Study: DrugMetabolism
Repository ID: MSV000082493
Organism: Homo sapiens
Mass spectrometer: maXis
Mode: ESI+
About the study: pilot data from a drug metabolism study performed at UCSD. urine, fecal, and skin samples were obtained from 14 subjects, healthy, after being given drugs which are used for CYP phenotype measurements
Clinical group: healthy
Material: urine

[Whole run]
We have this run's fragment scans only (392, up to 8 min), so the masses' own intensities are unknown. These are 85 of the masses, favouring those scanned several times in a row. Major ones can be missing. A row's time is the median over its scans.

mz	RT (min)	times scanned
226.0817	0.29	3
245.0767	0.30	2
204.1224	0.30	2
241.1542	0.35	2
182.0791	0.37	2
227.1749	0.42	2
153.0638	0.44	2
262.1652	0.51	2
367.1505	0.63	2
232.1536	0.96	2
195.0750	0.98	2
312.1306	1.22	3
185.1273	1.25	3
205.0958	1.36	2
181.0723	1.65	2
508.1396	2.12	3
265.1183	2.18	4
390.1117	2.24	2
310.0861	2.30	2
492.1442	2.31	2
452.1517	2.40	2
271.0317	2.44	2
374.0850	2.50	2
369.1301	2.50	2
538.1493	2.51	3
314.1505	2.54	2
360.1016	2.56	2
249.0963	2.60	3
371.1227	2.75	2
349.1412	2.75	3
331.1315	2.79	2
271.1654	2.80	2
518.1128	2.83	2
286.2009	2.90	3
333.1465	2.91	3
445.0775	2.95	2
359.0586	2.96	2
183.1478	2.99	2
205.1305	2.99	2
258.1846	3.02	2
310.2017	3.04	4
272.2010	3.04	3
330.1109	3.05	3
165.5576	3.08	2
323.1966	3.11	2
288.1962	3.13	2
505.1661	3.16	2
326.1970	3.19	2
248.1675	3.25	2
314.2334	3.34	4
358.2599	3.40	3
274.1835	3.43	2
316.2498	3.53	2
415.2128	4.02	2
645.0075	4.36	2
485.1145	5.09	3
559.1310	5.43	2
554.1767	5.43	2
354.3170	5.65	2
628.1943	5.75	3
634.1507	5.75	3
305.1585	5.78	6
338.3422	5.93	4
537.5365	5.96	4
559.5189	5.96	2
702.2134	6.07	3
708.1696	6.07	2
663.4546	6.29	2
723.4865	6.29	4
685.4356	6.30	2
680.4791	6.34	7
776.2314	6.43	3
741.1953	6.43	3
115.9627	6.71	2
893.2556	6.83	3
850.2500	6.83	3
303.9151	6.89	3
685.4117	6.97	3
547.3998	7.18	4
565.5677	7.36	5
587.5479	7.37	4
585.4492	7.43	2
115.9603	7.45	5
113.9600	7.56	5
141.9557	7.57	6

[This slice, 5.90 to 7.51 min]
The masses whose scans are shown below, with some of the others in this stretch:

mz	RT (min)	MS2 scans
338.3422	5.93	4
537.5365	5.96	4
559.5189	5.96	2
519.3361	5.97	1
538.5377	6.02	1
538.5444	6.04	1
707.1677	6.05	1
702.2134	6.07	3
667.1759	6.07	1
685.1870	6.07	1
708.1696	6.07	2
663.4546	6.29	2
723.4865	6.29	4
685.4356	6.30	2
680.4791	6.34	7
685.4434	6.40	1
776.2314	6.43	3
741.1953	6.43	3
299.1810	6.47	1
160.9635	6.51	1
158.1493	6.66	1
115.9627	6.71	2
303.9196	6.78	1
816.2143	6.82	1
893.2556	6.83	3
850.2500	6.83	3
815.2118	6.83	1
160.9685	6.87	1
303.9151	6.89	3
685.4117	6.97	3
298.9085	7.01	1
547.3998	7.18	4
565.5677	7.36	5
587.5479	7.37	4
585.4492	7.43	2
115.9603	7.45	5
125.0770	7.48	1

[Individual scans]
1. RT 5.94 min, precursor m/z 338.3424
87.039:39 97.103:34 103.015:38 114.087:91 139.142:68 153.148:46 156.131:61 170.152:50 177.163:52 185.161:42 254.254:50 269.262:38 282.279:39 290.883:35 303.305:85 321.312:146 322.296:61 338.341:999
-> Best ion formula, uncertain: C22H44NO+.

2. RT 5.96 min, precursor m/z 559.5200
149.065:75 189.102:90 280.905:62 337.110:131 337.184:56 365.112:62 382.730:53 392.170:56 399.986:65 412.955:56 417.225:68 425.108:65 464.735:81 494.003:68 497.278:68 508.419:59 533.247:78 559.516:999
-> Best ion formula, uncertain: C34H68N2NaO2+. This ion alone may not settle the call.

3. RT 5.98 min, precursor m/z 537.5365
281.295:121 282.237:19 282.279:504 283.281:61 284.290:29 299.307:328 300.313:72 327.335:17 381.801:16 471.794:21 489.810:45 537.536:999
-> [M+H]+ of C34H68N2O2; a weak lead is N-[2-(hexadecanoylamino)ethyl]hexadecanamide, CCCCCCCCCCCCCCCC(=O)NCCNC(=O)CCCCCCCCCCCCCCC or something close to it. Likely class: Fatty Acyls.
Annotated peaks:
  281.295: C18H37N2+
  282.279: C18H36NO+
  299.307: C18H39N2O+
  537.536: C34H69N2O2+ precursor

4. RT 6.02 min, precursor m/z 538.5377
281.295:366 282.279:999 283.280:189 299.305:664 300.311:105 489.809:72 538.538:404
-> [M+H]+ of C34H68N2O2; a weak lead is N-[2-(hexadecanoylamino)ethyl]hexadecanamide, CCCCCCCCCCCCCCCC(=O)NCCNC(=O)CCCCCCCCCCCCCCC or something close to it. Likely class: Fatty Acyls. What was isolated is the M+1 isotope of that ion.

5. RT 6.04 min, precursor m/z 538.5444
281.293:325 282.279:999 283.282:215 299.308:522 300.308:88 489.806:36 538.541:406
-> [M+H]+ of C34H68N2O2; a weak lead is N-[2-(hexadecanoylamino)ethyl]hexadecanamide, CCCCCCCCCCCCCCCC(=O)NCCNC(=O)CCCCCCCCCCCCCCC or something close to it. Likely class: Fatty Acyls. What was isolated is the M+1 isotope of that ion.

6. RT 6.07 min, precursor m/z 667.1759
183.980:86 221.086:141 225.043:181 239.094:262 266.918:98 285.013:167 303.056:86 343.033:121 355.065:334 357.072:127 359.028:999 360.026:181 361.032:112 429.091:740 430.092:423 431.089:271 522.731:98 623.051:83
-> Reads as siloxane background ion. This scan alone may not settle the call.

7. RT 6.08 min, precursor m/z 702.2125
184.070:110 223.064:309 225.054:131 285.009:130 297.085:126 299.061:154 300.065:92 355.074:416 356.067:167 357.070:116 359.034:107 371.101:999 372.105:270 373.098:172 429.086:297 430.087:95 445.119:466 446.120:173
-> Reads as siloxane background ion.

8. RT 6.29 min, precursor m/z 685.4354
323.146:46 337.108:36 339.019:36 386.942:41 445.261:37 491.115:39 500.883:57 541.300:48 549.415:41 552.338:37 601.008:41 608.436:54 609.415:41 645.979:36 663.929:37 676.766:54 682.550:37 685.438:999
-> The ion is C42H63NaO4P+. This ion alone may not settle the call.

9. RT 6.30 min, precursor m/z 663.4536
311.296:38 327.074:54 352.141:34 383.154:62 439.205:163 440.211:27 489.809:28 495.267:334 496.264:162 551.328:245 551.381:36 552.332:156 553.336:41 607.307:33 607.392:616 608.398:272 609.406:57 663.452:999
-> Level 3: C42H63O4P | [M+H]+ | Tris(2,4-di-tert-butylphenyl)phosphate or isomer | CC(C)(C)c1ccc(OP(=O)(Oc2ccc(C(C)(C)C)cc2C(C)(C)C)Oc2ccc(C(C)(C)C)cc2C(C)(C)C)c(C(C)(C)C)c1. (Organic acids and derivatives > Organic phosphoric acids and derivatives).
Annotated peaks:
  327.074: C18H16O4P+
  439.205: C26H32O4P+
  495.267: C30H40O4P+ (C12H24 lost)
  551.328: C34H48O4P+ (C8H16 lost)
  607.392: C38H56O4P+ (C4H8 lost)
  663.452: C42H64O4P+ precursor

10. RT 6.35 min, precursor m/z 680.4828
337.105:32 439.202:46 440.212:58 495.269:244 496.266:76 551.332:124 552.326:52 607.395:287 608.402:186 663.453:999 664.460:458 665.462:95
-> Elutes with scan 9, and together they fit one molecule, C42H63O4P, as [M+H]+ there and [M+NH4]+ here. Tentatively Tris(2,4-di-tert-butylphenyl)phosphate, CC(C)(C)c1ccc(OP(=O)(Oc2ccc(C(C)(C)C)cc2C(C)(C)C)Oc2ccc(C(C)(C)C)cc2C(C)(C)C)c(C(C)(C)C)c1 (C42H63O4P, [M+NH4]+).
Possible structures for C42H63O4P [M+NH4]+ (probability):
  Tris(2,4-di-tert-butylphenyl)phosphate, CC(C)(C)c1ccc(OP(=O)(Oc2ccc(C(C)(C)C)cc2C(C)(C)C)Oc2ccc(C(C)(C)C)cc2C(C)(C)C)c(C(C)(C)C)c1, p=0.64
  other, p=0.36
Annotated peaks:
  439.202: C26H32O4P+
  552.326: C33H47NO4P+ (C9H20 lost)
  663.453: C42H64O4P+ (NH3 lost)

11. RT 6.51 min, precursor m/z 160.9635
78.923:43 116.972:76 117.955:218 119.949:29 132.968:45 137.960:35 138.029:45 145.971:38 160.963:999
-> Reads as inorganic or metal-containing ion. This scan alone may not settle the call.

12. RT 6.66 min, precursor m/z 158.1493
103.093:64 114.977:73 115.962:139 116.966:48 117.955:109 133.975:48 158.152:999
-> Reads as inorganic or metal-containing ion. This scan alone may not settle the call.

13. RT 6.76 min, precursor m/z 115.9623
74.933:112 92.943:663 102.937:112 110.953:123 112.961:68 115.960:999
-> Reads as inorganic or metal-containing ion.

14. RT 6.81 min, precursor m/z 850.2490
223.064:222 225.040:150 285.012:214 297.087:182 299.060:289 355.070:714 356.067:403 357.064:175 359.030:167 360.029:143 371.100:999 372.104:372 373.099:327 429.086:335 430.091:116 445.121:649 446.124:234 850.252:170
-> Reads as siloxane background ion.

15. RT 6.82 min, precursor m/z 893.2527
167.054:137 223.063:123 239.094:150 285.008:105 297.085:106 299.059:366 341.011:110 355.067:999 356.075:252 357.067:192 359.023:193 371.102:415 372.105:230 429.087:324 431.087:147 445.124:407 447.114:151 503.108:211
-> Reads as siloxane background ion. This scan alone may not settle the call.

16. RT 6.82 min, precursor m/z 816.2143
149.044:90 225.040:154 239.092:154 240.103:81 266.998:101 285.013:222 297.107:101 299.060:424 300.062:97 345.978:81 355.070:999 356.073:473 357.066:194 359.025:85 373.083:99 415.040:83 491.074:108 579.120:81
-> Reads as siloxane background ion.

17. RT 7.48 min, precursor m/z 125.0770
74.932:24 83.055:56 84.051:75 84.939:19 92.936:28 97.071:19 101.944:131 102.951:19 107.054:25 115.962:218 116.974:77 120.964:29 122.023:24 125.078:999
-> Reads as inorganic or metal-containing ion. This scan alone may not settle the call.

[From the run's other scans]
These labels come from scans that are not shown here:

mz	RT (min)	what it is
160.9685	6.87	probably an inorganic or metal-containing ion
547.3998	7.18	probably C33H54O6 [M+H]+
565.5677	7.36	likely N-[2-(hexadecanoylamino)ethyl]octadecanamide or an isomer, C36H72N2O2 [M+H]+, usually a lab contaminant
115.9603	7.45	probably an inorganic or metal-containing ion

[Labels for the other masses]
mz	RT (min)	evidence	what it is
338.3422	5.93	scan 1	tentatively C22H44NO+
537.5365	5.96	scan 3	tentatively N-[2-(hexadecanoylamino)ethyl]hexadecanamide or an isomer, C34H68N2O2 [M+H]+, usually a lab contaminant
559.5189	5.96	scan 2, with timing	probably [M+Na]+ of the molecule that gives 537.5365 (tentatively N-[2-(hexadecanoylamino)ethyl]hexadecanamide or an isomer), usually a lab contaminant
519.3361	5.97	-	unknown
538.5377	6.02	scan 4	perhaps an isotope peak of C34H69N2O2+
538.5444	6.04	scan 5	perhaps an isotope peak of C34H69N2O2+
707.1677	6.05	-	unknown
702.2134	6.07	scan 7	probably a siloxane background ion
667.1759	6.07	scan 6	probably a siloxane background ion
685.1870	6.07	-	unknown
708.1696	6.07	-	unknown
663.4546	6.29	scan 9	tentatively Tris(2,4-di-tert-butylphenyl)phosphate or an isomer, C42H63O4P [M+H]+, usually a lab contaminant
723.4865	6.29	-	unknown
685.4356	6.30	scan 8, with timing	probably [M+Na]+ of the molecule that gives 663.4546 (tentatively Tris(2,4-di-tert-butylphenyl)phosphate or an isomer), usually a lab contaminant
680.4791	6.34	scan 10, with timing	probably [M+NH4]+ of the molecule that gives 663.4546 (tentatively Tris(2,4-di-tert-butylphenyl)phosphate or an isomer), usually a lab contaminant
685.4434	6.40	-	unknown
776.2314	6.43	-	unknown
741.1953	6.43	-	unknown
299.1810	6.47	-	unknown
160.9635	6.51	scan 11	probably an inorganic or metal-containing ion
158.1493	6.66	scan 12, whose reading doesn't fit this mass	unknown
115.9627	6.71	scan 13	probably an inorganic or metal-containing ion
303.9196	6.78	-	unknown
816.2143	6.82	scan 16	probably a siloxane background ion
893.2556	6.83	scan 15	probably a siloxane background ion
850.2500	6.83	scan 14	probably a siloxane background ion
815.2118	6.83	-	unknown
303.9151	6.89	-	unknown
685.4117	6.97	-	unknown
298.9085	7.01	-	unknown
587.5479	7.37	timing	probably [M+Na]+ of the molecule that gives 565.5677 (likely N-[2-(hexadecanoylamino)ethyl]octadecanamide or an isomer), usually a lab contaminant
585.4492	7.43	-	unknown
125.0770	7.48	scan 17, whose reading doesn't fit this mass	unknown

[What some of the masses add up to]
- At 5.96 min, 2 masses probably come from one molecule, tentatively N-[2-(hexadecanoylamino)ethyl]hexadecanamide or an isomer (C34H68N2O2), usually a lab contaminant: 537.5365 [M+H]+ and 559.5189 [M+Na]+.
- At 6.29 min, 3 masses probably come from one molecule, tentatively Tris(2,4-di-tert-butylphenyl)phosphate or an isomer (C42H63O4P), usually a lab contaminant: 663.4546 [M+H]+, 685.4356 [M+Na]+ and 680.4791 [M+NH4]+.
- At 7.36 min, 2 masses probably come from one molecule, likely N-[2-(hexadecanoylamino)ethyl]octadecanamide or an isomer (C36H72N2O2), usually a lab contaminant: 565.5677 [M+H]+ and 587.5479 [M+Na]+.